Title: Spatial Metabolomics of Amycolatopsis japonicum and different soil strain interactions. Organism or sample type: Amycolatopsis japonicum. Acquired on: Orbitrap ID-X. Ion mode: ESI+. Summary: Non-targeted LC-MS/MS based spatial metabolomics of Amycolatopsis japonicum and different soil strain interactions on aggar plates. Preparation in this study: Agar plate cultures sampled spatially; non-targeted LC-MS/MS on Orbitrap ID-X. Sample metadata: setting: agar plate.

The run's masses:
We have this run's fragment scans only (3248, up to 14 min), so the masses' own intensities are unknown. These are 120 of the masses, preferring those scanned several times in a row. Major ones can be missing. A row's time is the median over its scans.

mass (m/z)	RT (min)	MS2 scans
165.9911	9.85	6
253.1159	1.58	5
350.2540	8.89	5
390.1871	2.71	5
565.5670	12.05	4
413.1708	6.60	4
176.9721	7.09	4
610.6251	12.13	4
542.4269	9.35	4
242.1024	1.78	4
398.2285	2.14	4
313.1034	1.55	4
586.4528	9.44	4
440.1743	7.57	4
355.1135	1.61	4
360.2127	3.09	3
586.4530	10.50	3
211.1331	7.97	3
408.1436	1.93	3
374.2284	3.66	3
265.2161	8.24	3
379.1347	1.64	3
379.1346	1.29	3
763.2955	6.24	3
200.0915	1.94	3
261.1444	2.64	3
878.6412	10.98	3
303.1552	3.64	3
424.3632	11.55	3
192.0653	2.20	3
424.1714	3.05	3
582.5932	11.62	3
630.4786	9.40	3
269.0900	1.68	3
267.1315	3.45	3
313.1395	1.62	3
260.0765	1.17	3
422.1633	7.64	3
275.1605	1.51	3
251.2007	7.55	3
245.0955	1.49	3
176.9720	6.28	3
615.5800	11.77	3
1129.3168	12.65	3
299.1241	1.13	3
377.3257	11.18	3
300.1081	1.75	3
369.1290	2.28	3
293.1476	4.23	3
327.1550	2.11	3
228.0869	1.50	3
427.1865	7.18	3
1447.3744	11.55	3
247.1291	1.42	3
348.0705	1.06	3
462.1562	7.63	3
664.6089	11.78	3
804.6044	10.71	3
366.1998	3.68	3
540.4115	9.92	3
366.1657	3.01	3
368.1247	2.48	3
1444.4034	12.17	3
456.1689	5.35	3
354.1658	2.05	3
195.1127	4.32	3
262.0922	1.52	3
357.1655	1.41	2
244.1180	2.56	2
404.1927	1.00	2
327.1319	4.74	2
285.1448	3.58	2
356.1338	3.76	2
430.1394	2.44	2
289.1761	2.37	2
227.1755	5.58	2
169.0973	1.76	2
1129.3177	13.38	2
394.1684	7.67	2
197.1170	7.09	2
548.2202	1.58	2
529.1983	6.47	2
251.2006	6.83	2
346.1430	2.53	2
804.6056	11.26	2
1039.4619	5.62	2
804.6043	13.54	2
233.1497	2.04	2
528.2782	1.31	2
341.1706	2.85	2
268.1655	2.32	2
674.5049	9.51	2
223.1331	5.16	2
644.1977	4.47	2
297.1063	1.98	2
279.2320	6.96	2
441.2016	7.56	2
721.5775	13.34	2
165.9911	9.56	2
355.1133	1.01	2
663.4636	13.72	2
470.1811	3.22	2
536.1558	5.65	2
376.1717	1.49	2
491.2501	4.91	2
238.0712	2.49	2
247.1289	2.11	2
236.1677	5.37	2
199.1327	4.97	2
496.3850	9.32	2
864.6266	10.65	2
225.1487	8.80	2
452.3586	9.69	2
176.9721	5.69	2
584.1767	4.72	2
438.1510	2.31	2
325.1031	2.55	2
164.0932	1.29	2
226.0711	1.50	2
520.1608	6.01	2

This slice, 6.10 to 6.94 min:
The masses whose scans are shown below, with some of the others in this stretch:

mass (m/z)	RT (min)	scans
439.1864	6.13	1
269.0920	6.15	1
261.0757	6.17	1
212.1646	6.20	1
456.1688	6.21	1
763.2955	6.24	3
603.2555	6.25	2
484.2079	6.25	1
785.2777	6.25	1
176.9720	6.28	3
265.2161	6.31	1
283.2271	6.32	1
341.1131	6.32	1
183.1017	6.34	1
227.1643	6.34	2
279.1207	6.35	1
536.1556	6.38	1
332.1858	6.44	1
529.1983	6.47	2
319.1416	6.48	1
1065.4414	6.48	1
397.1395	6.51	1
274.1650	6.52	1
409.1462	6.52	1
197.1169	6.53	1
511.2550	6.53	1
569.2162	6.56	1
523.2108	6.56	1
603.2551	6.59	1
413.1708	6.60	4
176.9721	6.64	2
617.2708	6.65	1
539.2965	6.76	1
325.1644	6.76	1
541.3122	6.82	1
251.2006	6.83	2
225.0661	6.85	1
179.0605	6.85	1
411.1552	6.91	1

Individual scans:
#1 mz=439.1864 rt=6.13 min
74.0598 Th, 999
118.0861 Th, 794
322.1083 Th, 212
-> Low-mass fragments fit 118.0861 C5H12NO2+, 74.0598 C3H8NO+. No formula scored well. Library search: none.

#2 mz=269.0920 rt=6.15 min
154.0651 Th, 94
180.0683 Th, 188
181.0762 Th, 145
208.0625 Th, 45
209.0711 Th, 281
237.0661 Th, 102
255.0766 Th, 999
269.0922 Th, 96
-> C15H13N2O3+; most likely C15H12N2O3 as [M+H]+. No structure assigned. Estimated probability 0.98.
Annotated peaks: 154.0651: C11H8N+ (C4H5NO3 lost) | 180.0683: C12H8N2+• | 181.0762: C12H9N2+ (C3H4O3 lost) | 209.0711: C13H9N2O+ (C2H4O2 lost) | 237.0661: C14H9N2O2+ (CH4O lost) | 255.0766: C14H11N2O3+ (CH2 lost) | 269.0922: C15H13N2O3+ precursor
Chance of each structure for C15H12N2O3 [M+H]+: methyl 6-(hydroxymethyl)phenazine-1-carboxylate, COC(=O)c1cccc2nc3c(CO)cccc3nc12 0.31 | methyl 2-(2-hydroxyphenyl)-1H-benzimidazole-4-carboxylate, COC(=O)c1cccc2[nH]c(-c3ccccc3O)nc12 0.04 | COC(=O)c1cccc2c1NC(=O)c1ccccc1N2 0.03 | something else 0.62

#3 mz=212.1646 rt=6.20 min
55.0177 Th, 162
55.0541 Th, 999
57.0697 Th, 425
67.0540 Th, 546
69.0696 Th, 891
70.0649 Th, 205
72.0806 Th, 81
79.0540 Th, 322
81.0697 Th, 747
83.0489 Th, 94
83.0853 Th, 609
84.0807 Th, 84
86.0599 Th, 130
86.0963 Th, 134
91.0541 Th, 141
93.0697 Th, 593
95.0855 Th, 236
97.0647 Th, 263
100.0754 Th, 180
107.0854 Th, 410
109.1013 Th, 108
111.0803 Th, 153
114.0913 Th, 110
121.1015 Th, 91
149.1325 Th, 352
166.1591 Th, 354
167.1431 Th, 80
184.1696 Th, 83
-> Ion formula C12H22NO2+; adduct and structure open. Estimated probability 1.00.
Annotated peaks: 55.0177: C3H3O+ (C9H19NO lost) | 55.0541: C4H7+ (C8H15NO2 lost) | 57.0697: C4H9+ (C8H13NO2 lost) | 67.0540: C5H7+ (C7H15NO2 lost) | 69.0696: C5H9+ (C7H13NO2 lost) | 70.0649: C4H8N+ (C8H14O2 lost) | 72.0806: C4H10N+ (C8H12O2 lost) | 79.0540: C6H7+ (C6H15NO2 lost) | 81.0697: C6H9+ (C6H13NO2 lost) | 83.0489: C5H7O+ (C7H15NO lost) | 83.0853: C6H11+ (C6H11NO2 lost) | 84.0807: C5H10N+ (C7H12O2 lost) | 86.0599: C4H8NO+ (C8H14O lost) | 86.0963: C5H12N+ (C7H10O2 lost) | 91.0541: C7H7+ | 93.0697: C7H9+ (C5H13NO2 lost) | 95.0855: C7H11+ (C5H11NO2 lost) | 97.0647: C6H9O+ (C6H13NO lost) | 100.0754: C5H10NO+ (C7H12O lost) | 107.0854: C8H11+ (C4H11NO2 lost) | 109.1013: C8H13+ (C4H9NO2 lost) | 111.0803: C7H11O+ (C5H11NO lost) | 114.0913: C6H12NO+ (C6H10O lost) | 121.1015: C9H13+ (C3H9NO2 lost) | 149.1325: C11H17+ (CH5NO2 lost) | 166.1591: C11H20N+ (CH2O2 lost) | 167.1431: C11H19O+ (CH3NO lost) | 184.1696: C11H22NO+ (CO lost)

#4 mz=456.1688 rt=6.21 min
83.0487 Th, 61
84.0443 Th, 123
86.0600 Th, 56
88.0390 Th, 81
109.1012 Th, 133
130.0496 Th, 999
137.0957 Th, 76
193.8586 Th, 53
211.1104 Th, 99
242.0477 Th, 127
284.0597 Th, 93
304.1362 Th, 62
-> Low-mass fragments fit 137.0957 C9H13O+, 130.0496 C5H8NO3+, 109.1012 C8H13+, 88.0390 C3H6NO2+, 86.0600 C4H8NO+, 84.0443 C4H6NO+, 83.0487 C5H7O+. Tentative formulas, best first: C23H27N3O5P+ 0.11. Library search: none.

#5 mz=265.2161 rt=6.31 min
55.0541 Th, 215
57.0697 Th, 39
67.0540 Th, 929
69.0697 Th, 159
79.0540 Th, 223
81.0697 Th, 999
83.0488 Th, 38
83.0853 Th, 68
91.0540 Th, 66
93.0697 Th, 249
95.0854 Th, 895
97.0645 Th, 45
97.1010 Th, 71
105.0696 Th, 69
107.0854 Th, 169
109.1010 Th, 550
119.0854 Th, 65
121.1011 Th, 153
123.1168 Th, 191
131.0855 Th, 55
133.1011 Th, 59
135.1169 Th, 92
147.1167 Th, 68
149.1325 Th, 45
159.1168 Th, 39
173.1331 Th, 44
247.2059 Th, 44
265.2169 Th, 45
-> Ion formula C17H29O2+; adduct and structure open. Estimated probability 1.00. Likely class: Fatty Acyls.
Annotated peaks: 55.0541: C4H7+ | 67.0540: C5H7+ (C12H22O2 lost) | 69.0697: C5H9+ (C12H20O2 lost) | 79.0540: C6H7+ (C11H22O2 lost) | 81.0697: C6H9+ (C11H20O2 lost) | 83.0853: C6H11+ (C11H18O2 lost) | 91.0540: C7H7+ (C10H22O2 lost) | 93.0697: C7H9+ (C10H20O2 lost) | 95.0854: C7H11+ (C10H18O2 lost) | 97.0645: C6H9O+ (C11H20O lost) | 97.1010: C7H13+ (C10H16O2 lost) | 105.0696: C8H9+ (C9H20O2 lost) | 107.0854: C8H11+ (C9H18O2 lost) | 109.1010: C8H13+ (C9H16O2 lost) | 119.0854: C9H11+ (C8H18O2 lost) | 121.1011: C9H13+ (C8H16O2 lost) | 123.1168: C9H15+ (C8H14O2 lost) | 131.0855: C10H11+ | 133.1011: C10H13+ (C7H16O2 lost) | 135.1169: C10H15+ (C7H14O2 lost) | 147.1167: C11H15+ (C6H14O2 lost) | 149.1325: C11H17+ (C6H12O2 lost) | 247.2059: C17H27O+ (H2O lost) | 265.2169: C17H29O2+ precursor

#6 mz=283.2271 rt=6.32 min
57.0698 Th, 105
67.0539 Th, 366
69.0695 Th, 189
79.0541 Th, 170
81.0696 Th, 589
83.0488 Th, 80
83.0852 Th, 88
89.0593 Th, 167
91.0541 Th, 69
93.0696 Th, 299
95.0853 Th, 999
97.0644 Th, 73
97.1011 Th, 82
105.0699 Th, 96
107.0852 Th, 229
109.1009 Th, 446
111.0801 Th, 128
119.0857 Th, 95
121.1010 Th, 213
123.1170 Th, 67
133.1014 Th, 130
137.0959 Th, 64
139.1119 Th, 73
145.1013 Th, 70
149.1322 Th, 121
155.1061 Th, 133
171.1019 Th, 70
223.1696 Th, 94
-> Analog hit: FA 18:2 | [M+H]+ | delta +1.9793 | +O -CH2. (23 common, 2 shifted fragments) Likely C17H30O3, observed as [M+H]+. Treat the relationship as a lead only.
Annotated peaks: 57.0698: C4H9+ | 67.0539: C5H7+ | 69.0695: C5H9+ | 79.0541: C6H7+ | 81.0696: C6H9+ | 83.0488: C5H7O+ | 83.0852: C6H11+ | 91.0541: C7H7+ | 93.0696: C7H9+ (C10H22O3 lost) | 95.0853: C7H11+ (C10H20O3 lost) | 97.0644: C6H9O+ (C11H22O2 lost) | 97.1011: C7H13+ (C10H18O3 lost) | 105.0699: C8H9+ | 107.0852: C8H11+ (C9H20O3 lost) | 109.1009: C8H13+ (C9H18O3 lost) | 111.0801: C7H11O+ (C10H20O2 lost) | 119.0857: C9H11+ | 121.1010: C9H13+ (C8H18O3 lost) | 123.1170: C9H15+ (C8H16O3 lost) | 133.1014: C10H13+ | 137.0959: C9H13O+ (C8H18O2 lost) | 139.1119: C9H15O+ (C8H16O2 lost) | 145.1013: C11H13+ | 149.1322: C11H17+ (C6H14O3 lost)

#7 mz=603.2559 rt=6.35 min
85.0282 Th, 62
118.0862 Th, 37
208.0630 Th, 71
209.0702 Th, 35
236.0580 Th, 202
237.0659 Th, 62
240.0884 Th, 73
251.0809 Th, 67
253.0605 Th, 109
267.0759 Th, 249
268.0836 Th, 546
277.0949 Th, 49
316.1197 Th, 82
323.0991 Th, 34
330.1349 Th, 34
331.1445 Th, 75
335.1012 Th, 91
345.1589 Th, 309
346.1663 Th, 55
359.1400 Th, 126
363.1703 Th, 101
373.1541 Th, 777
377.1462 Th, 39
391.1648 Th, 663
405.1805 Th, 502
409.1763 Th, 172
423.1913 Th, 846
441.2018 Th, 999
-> C30H39N2O11+; most likely C30H38N2O11 as [M+H]+. No structure assigned. Estimated probability 1.00.
Annotated peaks: 85.0282: C4H5O2+ | 236.0580: C14H8N2O2+• | 237.0659: C14H9N2O2+ | 251.0809: C15H11N2O2+ | 253.0605: C14H9N2O3+ | 267.0759: C15H11N2O3+ | 268.0836: C15H12N2O3+• | 331.1445: C21H19N2O2+ | 335.1012: C19H15N2O4+ | 345.1589: C22H21N2O2+ | 363.1703: C22H23N2O3+ | 391.1648: C23H23N2O4+ | 405.1805: C24H25N2O4+ (C6H14O7 lost) | 409.1763: C23H25N2O5+ (C7H14O6 lost) | 423.1913: C24H27N2O5+ (C6H12O6 lost) | 441.2018: C24H29N2O6+ (C6H10O5 lost)

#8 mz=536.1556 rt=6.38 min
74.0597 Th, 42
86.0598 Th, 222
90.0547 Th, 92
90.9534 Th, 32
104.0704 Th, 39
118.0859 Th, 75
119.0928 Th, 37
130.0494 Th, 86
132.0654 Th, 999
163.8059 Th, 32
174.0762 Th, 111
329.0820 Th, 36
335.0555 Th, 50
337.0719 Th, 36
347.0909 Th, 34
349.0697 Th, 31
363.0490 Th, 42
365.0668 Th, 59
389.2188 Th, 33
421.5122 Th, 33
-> Low-mass fragments fit 132.0654 C5H10NO3+, 130.0494 C5H8NO3+, 118.0859 C5H12NO2+, 90.0547 C3H8NO2+, 86.0598 C4H8NO+. No formula scored well. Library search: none.

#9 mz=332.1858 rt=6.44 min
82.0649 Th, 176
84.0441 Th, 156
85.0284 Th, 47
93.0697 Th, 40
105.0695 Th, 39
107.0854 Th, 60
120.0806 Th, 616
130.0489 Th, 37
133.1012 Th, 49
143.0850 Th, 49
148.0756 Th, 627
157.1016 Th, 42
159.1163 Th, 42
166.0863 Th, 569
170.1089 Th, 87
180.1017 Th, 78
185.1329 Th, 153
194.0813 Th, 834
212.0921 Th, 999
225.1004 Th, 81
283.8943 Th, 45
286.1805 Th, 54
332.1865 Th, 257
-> Ion formula C19H26NO4+; adduct and structure open. Estimated probability 1.00. Likely class: Carboxylic acids and derivatives.
Annotated peaks: 82.0649: C5H8N+ | 84.0441: C4H6NO+ | 85.0284: C4H5O2+ | 93.0697: C7H9+ | 107.0854: C8H11+ | 120.0806: C8H10N+ | 133.1012: C10H13+ (C9H13NO4 lost) | 143.0850: C11H11+ (C8H15NO4 lost) | 148.0756: C9H10NO+ (C10H16O3 lost) | 157.1016: C12H13+ (C7H13NO4 lost) | 159.1163: C12H15+ (C7H11NO4 lost) | 166.0863: C9H12NO2+ (C10H14O2 lost) | 180.1017: C10H14NO2+ (C9H12O2 lost) | 185.1329: C14H17+ (C5H9NO4 lost) | 194.0813: C10H12NO3+ (C9H14O lost) | 212.0921: C10H14NO4+ (C9H12 lost) | 286.1805: C18H24NO2+ (CH2O2 lost) | 332.1865: C19H26NO4+ precursor

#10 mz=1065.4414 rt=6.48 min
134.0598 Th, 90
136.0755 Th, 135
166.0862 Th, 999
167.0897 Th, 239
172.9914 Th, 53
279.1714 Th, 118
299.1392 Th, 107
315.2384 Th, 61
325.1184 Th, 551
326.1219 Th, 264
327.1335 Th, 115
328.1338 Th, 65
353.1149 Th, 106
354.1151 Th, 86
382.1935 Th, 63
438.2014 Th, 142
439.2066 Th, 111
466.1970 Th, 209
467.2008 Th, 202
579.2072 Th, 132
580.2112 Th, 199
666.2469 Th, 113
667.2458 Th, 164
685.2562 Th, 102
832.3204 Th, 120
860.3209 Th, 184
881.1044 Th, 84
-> Low-mass fragments fit 166.0862 C9H12NO2+, 136.0755 C8H10NO+. No formula scored well. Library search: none.

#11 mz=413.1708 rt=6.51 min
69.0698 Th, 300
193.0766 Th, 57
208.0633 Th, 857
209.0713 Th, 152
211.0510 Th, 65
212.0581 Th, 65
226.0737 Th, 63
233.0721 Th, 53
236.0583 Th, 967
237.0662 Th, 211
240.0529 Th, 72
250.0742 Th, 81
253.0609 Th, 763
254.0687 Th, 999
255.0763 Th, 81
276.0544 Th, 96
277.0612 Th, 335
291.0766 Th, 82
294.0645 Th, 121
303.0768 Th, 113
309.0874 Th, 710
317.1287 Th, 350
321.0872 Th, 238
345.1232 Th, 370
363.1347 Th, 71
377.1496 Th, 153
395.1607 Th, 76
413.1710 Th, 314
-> C22H25N2O6+; most likely C22H24N2O6 as [M+H]+. No structure assigned. Estimated probability 0.99. Likely class: Diazanaphthalenes.
Annotated peaks: 69.0698: C5H9+ | 193.0766: C13H9N2+ | 208.0633: C13H8N2O+• | 209.0713: C13H9N2O+ | 236.0583: C14H8N2O2+• | 237.0662: C14H9N2O2+ (C8H16O4 lost) | 253.0609: C14H9N2O3+ (C8H16O3 lost) | 254.0687: C14H10N2O3+• | 255.0763: C14H11N2O3+ (C8H14O3 lost) | 309.0874: C17H13N2O4+ (C5H12O2 lost) | 317.1287: C20H17N2O2+ | 345.1232: C21H17N2O3+ | 363.1347: C21H19N2O4+ | 377.1496: C22H21N2O4+ (2 H2O lost) | 395.1607: C22H23N2O5+ (H2O lost) | 413.1710: C22H25N2O6+ precursor

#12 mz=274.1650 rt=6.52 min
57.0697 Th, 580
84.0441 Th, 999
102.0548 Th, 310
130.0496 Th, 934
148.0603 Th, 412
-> Putatively Glu-C8:0 (C13H23NO5, [M+H]+): C(CCCC)CCC(=O)NC(CCC(=O)O)C(=O)O.
Annotated peaks: 57.0697: C4H9+ from *CCCC | 84.0441: C4H6NO+ (C9H18O4 lost) | 102.0548: C4H8NO2+ (C9H16O3 lost) | 130.0496: C5H8NO3+ (C8H16O2 lost) | 148.0603: C5H10NO4+ from *NC(CCC(=O)O)C(=O)O

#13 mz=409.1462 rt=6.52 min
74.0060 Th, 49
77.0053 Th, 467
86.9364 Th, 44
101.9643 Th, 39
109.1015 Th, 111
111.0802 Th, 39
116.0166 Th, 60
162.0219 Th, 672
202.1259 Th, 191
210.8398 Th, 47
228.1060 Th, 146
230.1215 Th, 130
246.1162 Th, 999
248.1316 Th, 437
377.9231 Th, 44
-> C16H29N2O6S2+; most likely C16H28N2O6S2 as [M+H]+. No structure assigned. Estimated probability 0.91. Likely class: Carboxylic acids and derivatives.
Annotated peaks: 74.0060: C2H4NS+ | 77.0053: C2H5OS+ | 109.1015: C8H13+ | 116.0166: C4H6NOS+ | 162.0219: C5H8NO3S+ | 202.1259: C10H20NOS+ | 230.1215: C11H20NO2S+ (C5H9NO4S lost) | 246.1162: C11H20NO3S+ (C5H9NO3S lost) | 248.1316: C11H22NO3S+ (C5H7NO3S lost)

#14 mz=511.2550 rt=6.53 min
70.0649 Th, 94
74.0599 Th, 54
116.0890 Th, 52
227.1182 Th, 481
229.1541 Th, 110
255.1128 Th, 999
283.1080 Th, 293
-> C27H35N4O6+; most likely C27H34N4O6 as [M+H]+. No structure assigned. Estimated probability 0.94.
Annotated peaks: 70.0649: C4H8N+ | 74.0599: C3H8NO+ | 227.1182: C14H15N2O+ | 229.1541: C11H21N2O3+ | 255.1128: C15H15N2O2+ | 283.1080: C16H15N2O3+

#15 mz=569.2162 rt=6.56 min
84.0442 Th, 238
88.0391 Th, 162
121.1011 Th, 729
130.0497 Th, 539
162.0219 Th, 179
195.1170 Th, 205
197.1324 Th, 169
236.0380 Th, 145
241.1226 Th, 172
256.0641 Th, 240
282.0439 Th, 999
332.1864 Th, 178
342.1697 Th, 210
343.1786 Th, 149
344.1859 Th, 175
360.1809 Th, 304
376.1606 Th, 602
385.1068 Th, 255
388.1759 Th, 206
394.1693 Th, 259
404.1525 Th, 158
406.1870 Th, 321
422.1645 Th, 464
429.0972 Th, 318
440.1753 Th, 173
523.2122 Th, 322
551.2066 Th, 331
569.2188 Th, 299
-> Low-mass fragments fit 130.0497 C5H8NO3+, 121.1011 C9H13+, 88.0391 C3H6NO2+, 84.0442 C4H6NO+. No formula scored well. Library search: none.

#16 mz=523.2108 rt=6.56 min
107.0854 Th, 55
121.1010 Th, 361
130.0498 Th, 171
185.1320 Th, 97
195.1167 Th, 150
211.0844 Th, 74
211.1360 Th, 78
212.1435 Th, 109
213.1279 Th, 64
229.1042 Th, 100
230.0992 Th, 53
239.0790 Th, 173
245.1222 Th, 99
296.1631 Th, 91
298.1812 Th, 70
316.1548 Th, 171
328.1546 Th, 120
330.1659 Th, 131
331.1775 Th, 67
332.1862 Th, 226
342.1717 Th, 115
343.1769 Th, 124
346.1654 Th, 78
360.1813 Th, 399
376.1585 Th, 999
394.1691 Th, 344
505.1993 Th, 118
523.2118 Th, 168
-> Losses from the precursor: H2O to 505.1993. Low-mass fragments fit 130.0498 C5H8NO3+, 121.1010 C9H13+, 107.0854 C8H11+. Tentative formulas, best first: C25H35N2O8S+ 0.24. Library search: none.

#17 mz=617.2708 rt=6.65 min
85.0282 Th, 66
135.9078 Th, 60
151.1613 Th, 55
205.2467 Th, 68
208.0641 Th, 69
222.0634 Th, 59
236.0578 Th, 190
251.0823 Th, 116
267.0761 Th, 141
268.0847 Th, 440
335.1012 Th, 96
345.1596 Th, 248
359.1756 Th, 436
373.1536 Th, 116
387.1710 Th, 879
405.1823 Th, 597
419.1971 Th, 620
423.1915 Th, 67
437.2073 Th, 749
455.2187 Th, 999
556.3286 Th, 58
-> C31H41N2O11+; most likely C31H40N2O11 as [M+H]+. No structure assigned. Estimated probability 0.99.
Annotated peaks: 85.0282: C4H5O2+ | 236.0578: C14H8N2O2+• | 267.0761: C15H11N2O3+ | 268.0847: C15H12N2O3+• | 335.1012: C19H15N2O4+ | 345.1596: C22H21N2O2+ | 359.1756: C23H23N2O2+ | 419.1971: C25H27N2O4+ (C6H14O7 lost) | 423.1915: C24H27N2O5+ (C7H14O6 lost) | 437.2073: C25H29N2O5+ (C6H12O6 lost) | 455.2187: C25H31N2O6+ (C6H10O5 lost)

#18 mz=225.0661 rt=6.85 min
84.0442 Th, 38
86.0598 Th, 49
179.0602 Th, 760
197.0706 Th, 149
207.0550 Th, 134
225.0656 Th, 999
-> Best structure, with high confidence: phenazine-1-carboxylic acid, O=C(O)c1cccc2nc3ccccc3nc12 (C13H8N2O2, [M+H]+). Estimated probability 0.93. Likely class: Diazanaphthalenes.
Annotated peaks: 179.0602: C12H7N2+ (CH2O2 lost) | 197.0706: C12H9N2O+ (CO lost) | 207.0550: C13H7N2O+ (H2O lost) | 225.0656: C13H9N2O2+ precursor
Chance of each structure for C13H8N2O2 [M+H]+: phenazine-1-carboxylic acid, O=C(O)c1cccc2nc3ccccc3nc12 0.93 | something else 0.07

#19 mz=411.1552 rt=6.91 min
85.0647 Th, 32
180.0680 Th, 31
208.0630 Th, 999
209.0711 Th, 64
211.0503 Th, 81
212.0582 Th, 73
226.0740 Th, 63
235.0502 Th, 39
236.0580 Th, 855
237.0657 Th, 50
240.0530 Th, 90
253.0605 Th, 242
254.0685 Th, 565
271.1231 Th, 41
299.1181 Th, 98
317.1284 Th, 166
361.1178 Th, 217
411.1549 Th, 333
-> C22H23N2O6+; most likely C22H22N2O6 as [M+H]+. No structure assigned. Estimated probability 0.83.
Annotated peaks: 208.0630: C13H8N2O+• | 209.0711: C13H9N2O+ | 211.0503: C12H7N2O2+ | 236.0580: C14H8N2O2+• | 237.0657: C14H9N2O2+ (C8H14O4 lost) | 253.0605: C14H9N2O3+ (C8H14O3 lost) | 254.0685: C14H10N2O3+• | 271.1231: C19H15N2+ (C3H8O6 lost) | 299.1181: C20H15N2O+ | 317.1284: C20H17N2O2+ (C2H6O4 lost) | 361.1178: C21H17N2O4+ | 411.1549: C22H23N2O6+ precursor

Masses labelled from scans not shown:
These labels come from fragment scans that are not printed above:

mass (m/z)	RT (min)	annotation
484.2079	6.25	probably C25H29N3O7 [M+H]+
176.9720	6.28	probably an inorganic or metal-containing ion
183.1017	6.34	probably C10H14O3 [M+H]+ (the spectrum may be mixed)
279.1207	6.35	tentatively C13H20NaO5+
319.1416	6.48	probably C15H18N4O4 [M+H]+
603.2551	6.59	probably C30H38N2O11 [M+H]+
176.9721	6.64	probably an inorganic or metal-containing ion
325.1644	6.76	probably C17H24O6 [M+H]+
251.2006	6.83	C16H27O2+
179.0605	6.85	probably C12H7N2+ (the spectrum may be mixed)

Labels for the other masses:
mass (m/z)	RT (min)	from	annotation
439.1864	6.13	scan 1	unassigned
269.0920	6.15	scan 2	probably C15H12N2O3 [M+H]+
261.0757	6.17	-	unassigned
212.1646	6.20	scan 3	C12H22NO2+
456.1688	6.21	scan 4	unassigned
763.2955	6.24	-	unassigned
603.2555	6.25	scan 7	probably C30H38N2O11 [M+H]+
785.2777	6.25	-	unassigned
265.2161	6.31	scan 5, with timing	probably [M+H-H2O]+ of the molecule that gives 283.2271 (C17H30O3)
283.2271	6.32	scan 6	probably C17H30O3 [M+H]+
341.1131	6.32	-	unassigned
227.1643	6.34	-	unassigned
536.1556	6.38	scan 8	unassigned
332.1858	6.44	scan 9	C19H26NO4+
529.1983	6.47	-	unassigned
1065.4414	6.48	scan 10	unassigned
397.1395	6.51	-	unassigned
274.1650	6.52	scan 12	putatively Glu-C8:0, C13H23NO5 [M+H]+
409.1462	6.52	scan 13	probably C16H28N2O6S2 [M+H]+
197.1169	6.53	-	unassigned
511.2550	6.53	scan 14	probably C27H34N4O6 [M+H]+
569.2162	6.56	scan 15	unassigned
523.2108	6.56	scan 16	unassigned
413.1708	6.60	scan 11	probably C22H24N2O6 [M+H]+
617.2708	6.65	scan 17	probably C31H40N2O11 [M+H]+
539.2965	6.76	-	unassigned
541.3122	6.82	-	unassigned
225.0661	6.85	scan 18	phenazine-1-carboxylic acid, C13H8N2O2 [M+H]+
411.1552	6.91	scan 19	probably C22H22N2O6 [M+H]+

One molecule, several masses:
- At 6.32 min, 2 masses probably come from one molecule, C17H30O3: 283.2271 [M+H]+ and 265.2161 [M+H-H2O]+.